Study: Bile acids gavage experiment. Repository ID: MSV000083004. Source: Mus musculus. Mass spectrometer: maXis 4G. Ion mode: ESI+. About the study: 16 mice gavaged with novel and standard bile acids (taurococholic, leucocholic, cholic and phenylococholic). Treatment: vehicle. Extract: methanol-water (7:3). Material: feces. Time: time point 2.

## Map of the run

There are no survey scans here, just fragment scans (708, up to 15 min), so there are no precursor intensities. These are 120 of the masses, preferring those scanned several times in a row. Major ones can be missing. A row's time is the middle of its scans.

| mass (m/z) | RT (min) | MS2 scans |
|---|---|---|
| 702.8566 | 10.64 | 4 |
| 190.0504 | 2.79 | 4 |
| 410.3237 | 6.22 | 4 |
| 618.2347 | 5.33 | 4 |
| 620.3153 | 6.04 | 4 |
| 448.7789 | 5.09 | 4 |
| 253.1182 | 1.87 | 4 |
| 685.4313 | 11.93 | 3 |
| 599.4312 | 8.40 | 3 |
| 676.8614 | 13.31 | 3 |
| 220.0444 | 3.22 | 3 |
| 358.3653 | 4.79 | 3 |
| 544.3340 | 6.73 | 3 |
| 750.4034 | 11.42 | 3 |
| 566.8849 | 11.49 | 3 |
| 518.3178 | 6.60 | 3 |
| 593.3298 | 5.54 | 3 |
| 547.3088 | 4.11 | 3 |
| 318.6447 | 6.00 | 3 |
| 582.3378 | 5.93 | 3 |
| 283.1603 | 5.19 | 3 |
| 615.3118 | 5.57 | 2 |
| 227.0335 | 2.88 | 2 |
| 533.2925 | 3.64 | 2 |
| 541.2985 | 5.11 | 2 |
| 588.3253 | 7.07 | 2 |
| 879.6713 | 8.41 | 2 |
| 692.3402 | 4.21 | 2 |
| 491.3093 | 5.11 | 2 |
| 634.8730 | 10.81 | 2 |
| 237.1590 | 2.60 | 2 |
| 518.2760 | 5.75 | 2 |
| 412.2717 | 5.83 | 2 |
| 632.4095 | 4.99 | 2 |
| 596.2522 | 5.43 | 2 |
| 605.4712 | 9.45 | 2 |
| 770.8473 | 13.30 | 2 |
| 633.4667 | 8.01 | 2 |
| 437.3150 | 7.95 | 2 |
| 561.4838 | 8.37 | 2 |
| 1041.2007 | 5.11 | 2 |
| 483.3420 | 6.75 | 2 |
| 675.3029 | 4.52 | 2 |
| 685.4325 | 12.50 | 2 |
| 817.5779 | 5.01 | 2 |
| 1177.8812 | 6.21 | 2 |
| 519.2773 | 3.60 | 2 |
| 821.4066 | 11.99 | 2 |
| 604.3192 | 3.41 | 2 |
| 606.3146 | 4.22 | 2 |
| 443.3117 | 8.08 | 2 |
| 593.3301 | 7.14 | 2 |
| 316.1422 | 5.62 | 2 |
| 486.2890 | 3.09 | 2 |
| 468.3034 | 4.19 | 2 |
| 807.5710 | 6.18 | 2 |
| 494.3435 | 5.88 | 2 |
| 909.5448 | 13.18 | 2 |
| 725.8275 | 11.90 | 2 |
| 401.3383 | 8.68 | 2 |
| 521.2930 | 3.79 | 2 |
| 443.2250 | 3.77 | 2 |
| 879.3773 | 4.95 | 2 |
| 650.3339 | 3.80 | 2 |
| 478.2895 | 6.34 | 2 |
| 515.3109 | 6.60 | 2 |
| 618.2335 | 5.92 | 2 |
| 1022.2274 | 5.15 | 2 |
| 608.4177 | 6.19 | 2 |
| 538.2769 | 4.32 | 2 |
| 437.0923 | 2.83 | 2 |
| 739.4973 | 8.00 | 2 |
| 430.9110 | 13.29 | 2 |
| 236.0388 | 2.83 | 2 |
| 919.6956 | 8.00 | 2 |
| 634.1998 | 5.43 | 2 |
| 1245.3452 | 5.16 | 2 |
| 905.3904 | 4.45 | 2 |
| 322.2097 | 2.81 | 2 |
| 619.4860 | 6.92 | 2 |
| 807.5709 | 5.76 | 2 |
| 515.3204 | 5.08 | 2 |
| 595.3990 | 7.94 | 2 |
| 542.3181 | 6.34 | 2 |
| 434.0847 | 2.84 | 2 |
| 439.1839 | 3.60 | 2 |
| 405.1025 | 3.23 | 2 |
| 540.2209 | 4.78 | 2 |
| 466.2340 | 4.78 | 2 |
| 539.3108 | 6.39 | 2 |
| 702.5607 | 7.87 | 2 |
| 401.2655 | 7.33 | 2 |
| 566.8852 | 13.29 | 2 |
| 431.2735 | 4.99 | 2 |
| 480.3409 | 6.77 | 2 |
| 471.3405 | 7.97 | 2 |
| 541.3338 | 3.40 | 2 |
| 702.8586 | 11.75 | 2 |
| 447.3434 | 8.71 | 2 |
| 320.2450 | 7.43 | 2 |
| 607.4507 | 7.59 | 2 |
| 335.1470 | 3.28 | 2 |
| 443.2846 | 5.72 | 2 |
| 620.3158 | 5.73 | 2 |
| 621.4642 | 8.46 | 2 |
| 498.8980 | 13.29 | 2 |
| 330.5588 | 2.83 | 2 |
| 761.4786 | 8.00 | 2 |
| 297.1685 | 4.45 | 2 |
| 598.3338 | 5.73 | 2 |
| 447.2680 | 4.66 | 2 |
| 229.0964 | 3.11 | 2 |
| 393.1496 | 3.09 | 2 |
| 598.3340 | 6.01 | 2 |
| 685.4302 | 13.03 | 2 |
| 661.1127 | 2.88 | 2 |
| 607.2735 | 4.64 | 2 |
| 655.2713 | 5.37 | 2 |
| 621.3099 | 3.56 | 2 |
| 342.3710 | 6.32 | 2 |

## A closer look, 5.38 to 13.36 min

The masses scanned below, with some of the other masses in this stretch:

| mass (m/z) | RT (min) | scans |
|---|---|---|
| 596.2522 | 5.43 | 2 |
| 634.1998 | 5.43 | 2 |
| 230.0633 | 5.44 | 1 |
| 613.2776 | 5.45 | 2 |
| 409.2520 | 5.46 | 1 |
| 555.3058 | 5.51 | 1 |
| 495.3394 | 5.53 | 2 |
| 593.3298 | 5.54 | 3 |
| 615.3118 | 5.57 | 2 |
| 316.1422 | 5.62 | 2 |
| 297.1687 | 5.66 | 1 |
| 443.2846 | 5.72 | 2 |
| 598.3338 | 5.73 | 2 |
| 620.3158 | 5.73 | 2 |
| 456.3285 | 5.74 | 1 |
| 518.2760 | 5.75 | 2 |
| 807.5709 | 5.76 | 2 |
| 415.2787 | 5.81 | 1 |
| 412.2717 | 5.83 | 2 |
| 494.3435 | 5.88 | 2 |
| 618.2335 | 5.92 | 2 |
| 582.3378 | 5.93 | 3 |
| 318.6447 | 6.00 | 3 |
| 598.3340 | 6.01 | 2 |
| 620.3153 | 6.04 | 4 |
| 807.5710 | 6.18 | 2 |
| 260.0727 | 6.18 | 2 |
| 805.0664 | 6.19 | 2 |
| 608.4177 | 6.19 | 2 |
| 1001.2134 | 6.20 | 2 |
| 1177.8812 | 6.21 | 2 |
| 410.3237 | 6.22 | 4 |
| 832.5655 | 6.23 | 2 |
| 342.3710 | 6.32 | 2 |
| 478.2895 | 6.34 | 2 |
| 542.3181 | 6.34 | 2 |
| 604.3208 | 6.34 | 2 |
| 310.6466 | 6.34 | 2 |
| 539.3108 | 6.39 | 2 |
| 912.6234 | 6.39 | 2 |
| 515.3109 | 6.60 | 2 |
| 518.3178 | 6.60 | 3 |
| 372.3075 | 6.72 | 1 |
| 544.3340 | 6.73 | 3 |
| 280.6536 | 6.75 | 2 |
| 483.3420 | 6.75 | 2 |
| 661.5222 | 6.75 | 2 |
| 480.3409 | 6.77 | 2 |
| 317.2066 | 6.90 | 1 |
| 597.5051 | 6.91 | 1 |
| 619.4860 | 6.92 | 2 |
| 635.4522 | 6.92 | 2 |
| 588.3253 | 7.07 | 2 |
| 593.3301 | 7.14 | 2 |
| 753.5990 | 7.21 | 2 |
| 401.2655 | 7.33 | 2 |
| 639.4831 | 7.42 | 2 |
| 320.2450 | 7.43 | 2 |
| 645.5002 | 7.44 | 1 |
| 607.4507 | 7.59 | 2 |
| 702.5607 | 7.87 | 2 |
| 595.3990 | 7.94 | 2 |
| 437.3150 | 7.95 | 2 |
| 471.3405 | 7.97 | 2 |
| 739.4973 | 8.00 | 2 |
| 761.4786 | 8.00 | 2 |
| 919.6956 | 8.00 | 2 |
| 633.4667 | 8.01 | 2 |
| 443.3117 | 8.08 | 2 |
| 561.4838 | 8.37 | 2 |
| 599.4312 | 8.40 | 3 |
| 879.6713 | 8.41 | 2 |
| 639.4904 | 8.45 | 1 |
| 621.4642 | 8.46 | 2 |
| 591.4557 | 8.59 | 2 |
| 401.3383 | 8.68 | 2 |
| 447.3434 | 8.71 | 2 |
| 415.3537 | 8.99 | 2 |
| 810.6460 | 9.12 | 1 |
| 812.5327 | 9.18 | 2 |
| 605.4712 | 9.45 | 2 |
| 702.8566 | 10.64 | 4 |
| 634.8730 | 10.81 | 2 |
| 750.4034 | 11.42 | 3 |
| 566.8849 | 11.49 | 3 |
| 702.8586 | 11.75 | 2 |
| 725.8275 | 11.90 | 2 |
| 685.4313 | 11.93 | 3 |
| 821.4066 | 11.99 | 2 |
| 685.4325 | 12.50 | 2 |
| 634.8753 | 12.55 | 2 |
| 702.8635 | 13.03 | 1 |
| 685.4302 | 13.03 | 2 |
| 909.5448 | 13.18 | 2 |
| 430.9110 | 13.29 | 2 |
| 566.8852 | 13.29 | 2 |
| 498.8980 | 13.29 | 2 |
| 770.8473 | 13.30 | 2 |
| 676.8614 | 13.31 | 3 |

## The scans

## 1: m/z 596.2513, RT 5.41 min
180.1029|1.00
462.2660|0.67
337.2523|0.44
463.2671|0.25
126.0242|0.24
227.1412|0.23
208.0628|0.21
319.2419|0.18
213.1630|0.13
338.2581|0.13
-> [M+H]+ of C26H45NO10S2; a weak lead is 3-Sulfocholyltaurine, CC(CCC(=O)NCCS(=O)(=O)O)C1CCC2C3C(O)CC4CC(OS(=O)(=O)O)CCC4(C)C3CC(O)C12C or something close to it.
Structure candidates for C26H45NO10S2 [M+H]+, most likely first:
3-Sulfocholyltaurine, CC(CCC(=O)NCCS(=O)(=O)O)C1CCC2C3C(O)CC4CC(OS(=O)(=O)O)CCC4(C)C3CC(O)C12C 0.24
CC(CCC(=O)NCCS(=O)(=O)O)C1CCC2C3C(OS(=O)(=O)O)CC4CC(O)CCC4(C)C3CC(O)C12C 0.06
not listed 0.70
Peak assignments:
337.2523: C24H33O+
319.2419: C24H31+
213.1630: C16H21+
208.0628: C7H14NO4S+
180.1029: C10H14NO2+

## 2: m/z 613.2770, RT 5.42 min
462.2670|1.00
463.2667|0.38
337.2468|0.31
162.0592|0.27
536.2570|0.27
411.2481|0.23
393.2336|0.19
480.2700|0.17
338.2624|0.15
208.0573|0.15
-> Best ion formula, uncertain: C26H49N2O10S2+.
Structure candidates for C26H45NO10S2 [M+NH4]+, most likely first:
3-Sulfocholyltaurine, CC(CCC(=O)NCCS(=O)(=O)O)C1CCC2C3C(O)CC4CC(OS(=O)(=O)O)CCC4(C)C3CC(O)C12C 0.22
not listed 0.78
Peak assignments:
462.2670: C22H40NO9+
393.2336: C19H37O6S+
162.0592: C6H12NO2S+

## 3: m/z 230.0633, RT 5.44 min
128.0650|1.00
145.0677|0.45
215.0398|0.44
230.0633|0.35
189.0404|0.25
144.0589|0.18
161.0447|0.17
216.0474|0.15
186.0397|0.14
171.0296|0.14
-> Best ion formula, uncertain: C13H12NOS+. This spectrum alone may not be enough to confirm it.

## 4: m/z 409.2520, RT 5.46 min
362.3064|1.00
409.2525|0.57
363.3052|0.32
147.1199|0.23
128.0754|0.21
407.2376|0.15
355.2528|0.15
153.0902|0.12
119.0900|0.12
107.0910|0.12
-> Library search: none. No confident formula.

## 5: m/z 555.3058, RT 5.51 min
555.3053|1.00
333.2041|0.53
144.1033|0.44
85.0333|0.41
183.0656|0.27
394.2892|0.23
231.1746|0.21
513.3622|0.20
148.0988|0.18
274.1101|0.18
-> Best ion formula, uncertain: C26H48N2NaO7S+. This ion alone may not settle the call.
Peak assignments:
555.3053: C26H48N2NaO7S+ (precursor)
231.1746: C16H23O+
183.0656: C9H11O4+
148.0988: C9H12N2+•
144.1033: C7H14NO2+

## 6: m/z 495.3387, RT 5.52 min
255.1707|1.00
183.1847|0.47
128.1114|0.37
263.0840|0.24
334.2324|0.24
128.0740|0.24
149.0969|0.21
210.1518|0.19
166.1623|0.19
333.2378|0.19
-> Best ion formula, uncertain: C27H47N2O6+. A better scan would help confirm this.
Peak assignments:
333.2378: C16H33N2O5+
255.1707: C13H23N2O3+
183.1847: C11H23N2+
149.0969: C10H13O+

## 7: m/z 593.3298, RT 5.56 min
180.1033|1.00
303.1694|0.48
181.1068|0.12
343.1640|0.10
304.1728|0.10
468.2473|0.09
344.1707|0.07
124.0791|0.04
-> Tentatively Urobilinogen, CCC1=C(C)C(Cc2[nH]c(Cc3[nH]c(CC4NC(=O)C(C)=C4CC)c(C)c3CCC(=O)O)c(CCC(=O)O)c2C)NC1=O (C33H44N4O6, [M+H]+).
Structure candidates for C33H44N4O6 [M+H]+, most likely first:
Urobilinogen, CCC1=C(C)C(Cc2[nH]c(Cc3[nH]c(CC4NC(=O)C(C)=C4CC)c(C)c3CCC(=O)O)c(CCC(=O)O)c2C)NC1=O 0.65
CCC1=C(C)C(Cc2[nH]c(Cc3[nH]c(CC4NC(=O)C(CC)=C4C)c(C)c3CCC(=O)O)c(CCC(=O)O)c2C)NC1=O 0.06
not listed 0.29
Peak assignments:
468.2473: C26H34N3O5+
303.1694: C17H23N2O3+
180.1033: C10H14NO2+

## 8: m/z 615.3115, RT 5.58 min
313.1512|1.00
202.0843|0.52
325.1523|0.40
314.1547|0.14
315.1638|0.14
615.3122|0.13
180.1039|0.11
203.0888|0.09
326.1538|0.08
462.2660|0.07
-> Comes out with scan 7, and together they fit one molecule, C33H44N4O6, as [M+H]+ there and [M+Na]+ here. Tentatively Urobilinogen, CCC1=C(C)C(Cc2[nH]c(Cc3[nH]c(CC4NC(=O)C(C)=C4CC)c(C)c3CCC(=O)O)c(CCC(=O)O)c2C)NC1=O (C33H44N4O6, [M+Na]+).
Structure candidates for C33H44N4O6 [M+Na]+, most likely first:
Urobilinogen, CCC1=C(C)C(Cc2[nH]c(Cc3[nH]c(CC4NC(=O)C(C)=C4CC)c(C)c3CCC(=O)O)c(CCC(=O)O)c2C)NC1=O 0.56
CCC1=C(C)C(Cc2[nH]c(Cc3[nH]c(CC4NC(=O)C(CC)=C4C)c(C)c3CCC(=O)O)c(CCC(=O)O)c2C)NC1=O 0.16
not listed 0.28
Peak assignments:
615.3122: C33H44N4NaO6+ (precursor)
462.2660: C29H36NO4+
315.1638: C11H24N4NaO5+
202.0843: C10H13NNaO2+

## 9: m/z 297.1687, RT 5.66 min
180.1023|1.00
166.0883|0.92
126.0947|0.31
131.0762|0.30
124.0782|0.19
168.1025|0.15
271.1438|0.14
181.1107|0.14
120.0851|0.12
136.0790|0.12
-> Best ion formula, uncertain: C16H25O5+. This spectrum alone may not be enough to confirm it. Some main peaks are unassigned, so the spectrum may be mixed.

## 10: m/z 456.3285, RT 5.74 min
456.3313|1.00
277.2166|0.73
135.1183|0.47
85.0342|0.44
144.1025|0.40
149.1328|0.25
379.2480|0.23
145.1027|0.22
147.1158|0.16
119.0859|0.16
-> A weak lead: CAR 18:2;O2, C25H45NO6, [M+H]+.

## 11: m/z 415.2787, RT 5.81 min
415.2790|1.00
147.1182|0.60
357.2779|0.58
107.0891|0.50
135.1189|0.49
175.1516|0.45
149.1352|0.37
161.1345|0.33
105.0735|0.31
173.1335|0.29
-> [M+Na]+ of C24H40O4; probably ChenoDeoxyCholic acid, CC(CCC(=O)O)C1CCC2C3C(O)CC4CC(O)CCC4(C)C3CCC12C or a near isomer.

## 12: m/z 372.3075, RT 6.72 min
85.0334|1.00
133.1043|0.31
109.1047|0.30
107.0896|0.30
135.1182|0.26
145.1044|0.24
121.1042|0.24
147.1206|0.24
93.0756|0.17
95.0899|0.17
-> Best ion formula, uncertain: C21H42NO4+. Some main peaks are unassigned, so the spectrum may be mixed.

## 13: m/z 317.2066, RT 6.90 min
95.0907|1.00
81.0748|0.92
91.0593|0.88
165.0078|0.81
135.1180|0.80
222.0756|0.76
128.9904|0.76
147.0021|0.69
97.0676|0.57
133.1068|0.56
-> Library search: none. No confident formula. Low-mass fragments fit 135.1180 C10H15+.

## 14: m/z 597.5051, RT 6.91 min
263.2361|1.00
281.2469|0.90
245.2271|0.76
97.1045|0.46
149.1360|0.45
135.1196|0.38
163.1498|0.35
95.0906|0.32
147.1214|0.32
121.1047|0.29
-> Best ion formula, uncertain: C36H69O6+. This ion alone may not settle the call. Some main peaks are unassigned, so the spectrum may be mixed.

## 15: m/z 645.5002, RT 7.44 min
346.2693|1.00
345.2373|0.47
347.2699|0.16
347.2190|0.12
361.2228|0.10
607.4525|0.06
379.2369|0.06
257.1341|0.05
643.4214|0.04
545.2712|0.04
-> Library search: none. Candidate ion formulas, none certain: C35H69N2O8+ 0.24.

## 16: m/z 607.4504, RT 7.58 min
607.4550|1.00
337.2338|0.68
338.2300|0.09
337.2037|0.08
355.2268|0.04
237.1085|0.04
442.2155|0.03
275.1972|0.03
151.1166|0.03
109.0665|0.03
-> Best ion formula, uncertain: C34H64NaO7+.
Peak assignments:
607.4550: C34H64NaO7+ (precursor)
337.2338: C18H34NaO4+
275.1972: C16H28NaO2+
237.1085: C11H18NaO4+

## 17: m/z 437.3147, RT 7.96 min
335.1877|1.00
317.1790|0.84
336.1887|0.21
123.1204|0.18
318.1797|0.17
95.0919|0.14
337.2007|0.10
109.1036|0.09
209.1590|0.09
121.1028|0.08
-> Best ion formula, uncertain: C28H41N2O2+. Some main peaks are unassigned, so the spectrum may be mixed.

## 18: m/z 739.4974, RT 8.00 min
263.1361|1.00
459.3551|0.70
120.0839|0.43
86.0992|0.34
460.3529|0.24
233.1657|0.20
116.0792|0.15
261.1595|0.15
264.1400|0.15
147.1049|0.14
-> Likely formula C42H66N4O7 ([M+H]+, ion C42H67N4O7+). A better scan would help confirm this.
Peak assignments:
460.3529: C27H46N3O3+
459.3551: C23H47N4O5+
263.1361: C9H19N4O5+
261.1595: C15H21N2O2+
233.1657: C14H21N2O+
147.1049: C10H13N+•

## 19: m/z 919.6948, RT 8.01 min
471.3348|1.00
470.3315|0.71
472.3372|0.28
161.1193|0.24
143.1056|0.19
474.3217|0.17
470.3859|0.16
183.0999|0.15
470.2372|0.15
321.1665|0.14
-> Best ion formula, uncertain: C56H96NaO8+. A better scan would help confirm this.
Peak assignments:
471.3348: C26H47O7+
183.0999: C8H16NaO3+
143.1056: C8H15O2+

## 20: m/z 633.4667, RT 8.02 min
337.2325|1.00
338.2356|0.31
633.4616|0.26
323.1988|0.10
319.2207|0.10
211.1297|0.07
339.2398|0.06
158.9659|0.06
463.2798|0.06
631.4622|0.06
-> Best ion formula, uncertain: C36H66NaO7+.

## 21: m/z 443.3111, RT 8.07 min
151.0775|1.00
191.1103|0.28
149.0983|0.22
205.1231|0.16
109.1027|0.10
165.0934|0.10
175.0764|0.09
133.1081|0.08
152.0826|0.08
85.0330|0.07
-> Best ion formula, uncertain: C28H43O4+. A better scan would help confirm this. Some main peaks are unassigned, so the spectrum may be mixed.

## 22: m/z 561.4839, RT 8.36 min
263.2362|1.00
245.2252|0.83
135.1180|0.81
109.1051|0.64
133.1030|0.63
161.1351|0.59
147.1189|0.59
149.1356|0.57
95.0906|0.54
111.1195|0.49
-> Best ion formula, uncertain: C36H65O4+. This spectrum alone may not be enough to confirm it. Some main peaks are unassigned, so the spectrum may be mixed.

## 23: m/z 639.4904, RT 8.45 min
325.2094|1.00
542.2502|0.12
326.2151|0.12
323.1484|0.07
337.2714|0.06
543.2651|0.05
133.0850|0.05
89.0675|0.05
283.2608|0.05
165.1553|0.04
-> Best ion formula, uncertain: C36H67N2O7+.
Peak assignments:
337.2714: C16H37N2O5+
323.1484: C17H23O6+

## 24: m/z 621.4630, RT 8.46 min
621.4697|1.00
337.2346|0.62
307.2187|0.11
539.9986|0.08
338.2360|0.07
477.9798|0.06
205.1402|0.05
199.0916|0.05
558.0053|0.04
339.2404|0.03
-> Best ion formula, uncertain: C35H66NaO7+. A better scan would help confirm this.
Peak assignments:
621.4697: C35H66NaO7+ (precursor)
337.2346: C18H34NaO4+

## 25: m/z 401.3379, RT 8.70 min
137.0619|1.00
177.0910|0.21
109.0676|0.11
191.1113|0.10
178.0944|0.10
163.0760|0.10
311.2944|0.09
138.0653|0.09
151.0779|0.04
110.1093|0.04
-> Best ion formula, uncertain: C27H45O2+. A better scan would help confirm this. Some main peaks are unassigned, so the spectrum may be mixed.

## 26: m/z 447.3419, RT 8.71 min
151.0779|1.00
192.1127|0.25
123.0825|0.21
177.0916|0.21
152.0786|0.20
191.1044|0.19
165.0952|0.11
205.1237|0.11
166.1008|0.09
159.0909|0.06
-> Composition C28H47O4+; not identified further. A better scan would help confirm this. Some main peaks are unassigned, so the spectrum may be mixed.

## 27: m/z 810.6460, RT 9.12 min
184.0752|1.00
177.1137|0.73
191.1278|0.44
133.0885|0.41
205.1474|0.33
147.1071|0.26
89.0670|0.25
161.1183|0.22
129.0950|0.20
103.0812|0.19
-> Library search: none. No confident formula.

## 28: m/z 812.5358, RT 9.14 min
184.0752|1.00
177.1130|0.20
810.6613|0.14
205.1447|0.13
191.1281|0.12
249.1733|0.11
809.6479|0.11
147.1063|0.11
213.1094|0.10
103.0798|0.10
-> A weak lead: PC 36:5;O2, C44H78NO10P, [M+H]+.
Peak assignments:
249.1733: C15H23NO2+•
205.1447: C10H21O4+
191.1281: C9H19O4+
184.0752: C12H10NO+

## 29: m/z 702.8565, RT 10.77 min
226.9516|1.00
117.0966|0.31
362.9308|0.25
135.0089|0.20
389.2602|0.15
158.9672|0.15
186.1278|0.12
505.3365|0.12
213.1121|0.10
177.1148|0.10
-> Likely salt cluster ion: C10H6O16F6Na9+. A better scan would help confirm this.

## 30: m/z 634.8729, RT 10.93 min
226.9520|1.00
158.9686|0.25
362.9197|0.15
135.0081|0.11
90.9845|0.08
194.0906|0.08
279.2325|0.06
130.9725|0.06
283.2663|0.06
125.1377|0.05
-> Reads as salt cluster ion. A better scan would help confirm this.

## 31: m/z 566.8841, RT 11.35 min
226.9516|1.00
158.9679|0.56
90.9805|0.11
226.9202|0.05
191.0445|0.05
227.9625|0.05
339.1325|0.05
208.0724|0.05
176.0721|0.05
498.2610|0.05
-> Reads as salt cluster ion.

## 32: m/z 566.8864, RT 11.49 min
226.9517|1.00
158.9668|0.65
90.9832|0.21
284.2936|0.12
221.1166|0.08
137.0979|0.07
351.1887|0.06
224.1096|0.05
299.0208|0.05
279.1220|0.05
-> Reads as salt cluster ion.

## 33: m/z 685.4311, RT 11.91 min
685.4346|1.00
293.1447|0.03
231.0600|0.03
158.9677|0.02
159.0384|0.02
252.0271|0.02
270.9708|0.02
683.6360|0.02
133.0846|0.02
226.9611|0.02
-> Best ion formula, uncertain: C42H63NaO4P+. This ion alone may not settle the call.

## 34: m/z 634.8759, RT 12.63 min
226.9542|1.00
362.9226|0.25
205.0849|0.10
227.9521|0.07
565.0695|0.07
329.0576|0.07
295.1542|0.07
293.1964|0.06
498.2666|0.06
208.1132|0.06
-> Reads as salt cluster ion. A better scan would help confirm this.

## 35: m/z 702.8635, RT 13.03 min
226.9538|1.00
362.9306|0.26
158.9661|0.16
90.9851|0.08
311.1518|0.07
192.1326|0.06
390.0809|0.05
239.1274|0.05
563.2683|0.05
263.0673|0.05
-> Reads as salt cluster ion.

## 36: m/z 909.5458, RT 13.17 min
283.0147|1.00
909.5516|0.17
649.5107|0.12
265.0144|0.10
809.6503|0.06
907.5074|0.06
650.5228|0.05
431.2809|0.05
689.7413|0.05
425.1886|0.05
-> Probably PI 38:4, C47H83O13P, as [M+Na]+. A better scan would help confirm this.

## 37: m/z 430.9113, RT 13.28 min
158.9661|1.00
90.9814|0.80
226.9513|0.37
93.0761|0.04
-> Reads as salt cluster ion.

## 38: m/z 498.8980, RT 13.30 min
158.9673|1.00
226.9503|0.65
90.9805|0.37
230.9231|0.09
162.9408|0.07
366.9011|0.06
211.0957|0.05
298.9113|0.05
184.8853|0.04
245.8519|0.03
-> Reads as salt cluster ion.

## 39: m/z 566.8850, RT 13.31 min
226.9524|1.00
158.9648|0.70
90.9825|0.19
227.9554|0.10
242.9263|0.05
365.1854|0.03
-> Reads as salt cluster ion.

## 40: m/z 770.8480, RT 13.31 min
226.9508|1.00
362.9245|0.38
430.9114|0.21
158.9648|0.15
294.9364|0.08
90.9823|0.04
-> Reads as salt cluster ion. A better scan would help confirm this.

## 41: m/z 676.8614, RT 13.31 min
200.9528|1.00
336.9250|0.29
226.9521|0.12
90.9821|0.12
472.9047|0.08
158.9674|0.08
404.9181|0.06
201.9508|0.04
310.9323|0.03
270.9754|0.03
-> Reads as inorganic or metal-containing ion.

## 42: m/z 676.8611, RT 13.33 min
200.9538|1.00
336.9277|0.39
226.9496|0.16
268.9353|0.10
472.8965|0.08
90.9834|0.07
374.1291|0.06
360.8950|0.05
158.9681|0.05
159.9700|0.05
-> Reads as inorganic or metal-containing ion.

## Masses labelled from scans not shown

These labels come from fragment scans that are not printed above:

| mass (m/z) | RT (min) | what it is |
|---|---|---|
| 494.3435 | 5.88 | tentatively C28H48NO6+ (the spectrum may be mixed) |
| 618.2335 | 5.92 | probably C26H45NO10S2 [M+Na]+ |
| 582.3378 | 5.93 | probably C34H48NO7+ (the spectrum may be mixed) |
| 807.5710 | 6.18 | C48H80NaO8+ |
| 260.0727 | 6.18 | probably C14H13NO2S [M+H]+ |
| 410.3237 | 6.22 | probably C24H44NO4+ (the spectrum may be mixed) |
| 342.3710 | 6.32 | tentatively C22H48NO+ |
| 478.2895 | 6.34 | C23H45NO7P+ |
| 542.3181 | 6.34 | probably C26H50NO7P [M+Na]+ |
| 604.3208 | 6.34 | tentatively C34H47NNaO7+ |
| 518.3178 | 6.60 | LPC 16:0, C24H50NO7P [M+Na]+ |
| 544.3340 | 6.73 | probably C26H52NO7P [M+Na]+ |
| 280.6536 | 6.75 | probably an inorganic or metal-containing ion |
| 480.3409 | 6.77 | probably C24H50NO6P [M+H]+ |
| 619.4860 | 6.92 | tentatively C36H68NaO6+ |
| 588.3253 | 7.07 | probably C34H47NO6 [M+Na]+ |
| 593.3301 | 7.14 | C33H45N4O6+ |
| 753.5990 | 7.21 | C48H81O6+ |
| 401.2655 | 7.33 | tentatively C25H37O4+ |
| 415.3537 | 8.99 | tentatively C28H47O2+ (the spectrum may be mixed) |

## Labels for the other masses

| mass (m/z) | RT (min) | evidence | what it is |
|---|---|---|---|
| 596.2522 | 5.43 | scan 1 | tentatively 3-Sulfocholyltaurine or an isomer, C26H45NO10S2 [M+H]+ |
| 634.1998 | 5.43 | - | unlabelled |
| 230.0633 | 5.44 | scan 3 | tentatively C13H12NOS+ |
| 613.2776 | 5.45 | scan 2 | tentatively C26H49N2O10S2+ |
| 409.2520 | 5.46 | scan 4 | unlabelled |
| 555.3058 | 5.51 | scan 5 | tentatively C26H48N2NaO7S+ |
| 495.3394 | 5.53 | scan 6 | tentatively C27H47N2O6+ |
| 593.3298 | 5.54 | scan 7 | tentatively Urobilinogen, C33H44N4O6 [M+H]+ |
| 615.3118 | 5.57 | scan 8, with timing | probably [M+Na]+ of the molecule that gives 593.3298 (tentatively Urobilinogen) |
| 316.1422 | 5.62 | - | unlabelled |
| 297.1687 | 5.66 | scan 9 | tentatively C16H25O5+ (the spectrum may be mixed) |
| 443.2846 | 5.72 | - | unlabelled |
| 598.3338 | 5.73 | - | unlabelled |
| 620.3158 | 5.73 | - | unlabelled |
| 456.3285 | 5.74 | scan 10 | tentatively CAR 18:2;O2, C25H45NO6 [M+H]+ |
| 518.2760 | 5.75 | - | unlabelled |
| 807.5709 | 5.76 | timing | probably [2M+Na]+ of the molecule that gives 415.2787 (likely ChenoDeoxyCholic acid or an isomer) |
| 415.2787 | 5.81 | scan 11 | likely ChenoDeoxyCholic acid or an isomer, C24H40O4 [M+Na]+ |
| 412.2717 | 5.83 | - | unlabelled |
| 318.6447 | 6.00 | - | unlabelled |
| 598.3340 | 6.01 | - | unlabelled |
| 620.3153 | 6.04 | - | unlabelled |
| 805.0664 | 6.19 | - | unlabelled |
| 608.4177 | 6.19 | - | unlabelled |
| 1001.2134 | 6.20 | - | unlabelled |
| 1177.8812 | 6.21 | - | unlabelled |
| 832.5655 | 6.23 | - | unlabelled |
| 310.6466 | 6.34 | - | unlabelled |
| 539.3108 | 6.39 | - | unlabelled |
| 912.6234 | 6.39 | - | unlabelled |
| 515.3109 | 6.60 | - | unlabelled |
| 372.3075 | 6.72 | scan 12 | tentatively C21H42NO4+ (the spectrum may be mixed) |
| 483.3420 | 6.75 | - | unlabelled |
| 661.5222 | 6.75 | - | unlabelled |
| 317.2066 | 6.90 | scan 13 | unlabelled |
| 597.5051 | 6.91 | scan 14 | tentatively C36H69O6+ (the spectrum may be mixed) |
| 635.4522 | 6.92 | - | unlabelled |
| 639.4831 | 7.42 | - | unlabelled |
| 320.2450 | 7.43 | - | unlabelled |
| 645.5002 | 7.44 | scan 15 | unlabelled |
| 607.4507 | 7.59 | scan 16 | tentatively C34H64NaO7+ |
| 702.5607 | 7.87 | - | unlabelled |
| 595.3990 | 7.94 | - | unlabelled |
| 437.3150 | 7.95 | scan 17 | tentatively C28H41N2O2+ (the spectrum may be mixed) |
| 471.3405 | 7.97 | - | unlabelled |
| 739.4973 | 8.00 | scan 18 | probably C42H66N4O7 [M+H]+ |
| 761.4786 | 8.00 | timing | probably [M+Na]+ of the molecule that gives 739.4973 (C42H66N4O7) |
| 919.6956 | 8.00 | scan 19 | tentatively C56H96NaO8+ |
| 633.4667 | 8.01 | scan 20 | tentatively C36H66NaO7+ |
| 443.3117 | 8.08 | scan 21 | tentatively C28H43O4+ (the spectrum may be mixed) |
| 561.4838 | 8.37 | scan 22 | tentatively C36H65O4+ (the spectrum may be mixed) |
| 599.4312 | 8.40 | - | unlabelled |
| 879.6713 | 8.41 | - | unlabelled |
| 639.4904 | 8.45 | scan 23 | tentatively C36H67N2O7+ |
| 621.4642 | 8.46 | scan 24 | tentatively C35H66NaO7+ |
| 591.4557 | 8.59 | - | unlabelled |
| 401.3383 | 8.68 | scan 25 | tentatively C27H45O2+ (the spectrum may be mixed) |
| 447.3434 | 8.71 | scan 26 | probably C28H47O4+ (the spectrum may be mixed) |
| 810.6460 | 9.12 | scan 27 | unlabelled |
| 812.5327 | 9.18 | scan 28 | tentatively PC 36:5;O2, C44H78NO10P [M+H]+ |
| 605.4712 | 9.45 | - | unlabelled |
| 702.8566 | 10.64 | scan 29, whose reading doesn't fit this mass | unlabelled |
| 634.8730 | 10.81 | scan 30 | probably a salt cluster ion |
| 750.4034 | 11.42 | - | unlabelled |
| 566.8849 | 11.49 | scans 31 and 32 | probably a salt cluster ion |
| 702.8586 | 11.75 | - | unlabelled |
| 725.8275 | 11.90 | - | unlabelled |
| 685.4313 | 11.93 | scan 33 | tentatively C42H63NaO4P+ |
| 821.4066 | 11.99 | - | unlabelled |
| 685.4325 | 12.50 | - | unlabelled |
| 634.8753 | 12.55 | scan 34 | probably a salt cluster ion |
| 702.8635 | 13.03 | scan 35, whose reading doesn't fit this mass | unlabelled |
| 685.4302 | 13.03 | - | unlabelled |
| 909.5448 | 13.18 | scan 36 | likely PI 38:4, C47H83O13P [M+Na]+ |
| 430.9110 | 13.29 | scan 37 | probably a salt cluster ion |
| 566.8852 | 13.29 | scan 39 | probably a salt cluster ion |
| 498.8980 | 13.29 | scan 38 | probably a salt cluster ion |
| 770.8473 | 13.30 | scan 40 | probably a salt cluster ion |
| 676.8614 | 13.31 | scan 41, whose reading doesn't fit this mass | unlabelled |

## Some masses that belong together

- At 5.54 min, 2 masses probably come from one molecule, tentatively Urobilinogen (C33H44N4O6): 593.3298 [M+H]+ and 615.3118 [M+Na]+.
- At 5.81 min, 2 masses probably come from one molecule, likely ChenoDeoxyCholic acid or an isomer (C24H40O4): 415.2787 [M+Na]+ and 807.5709 [2M+Na]+.
- At 8.00 min, 2 masses probably come from one molecule, C42H66N4O7: 739.4973 [M+H]+ and 761.4786 [M+Na]+.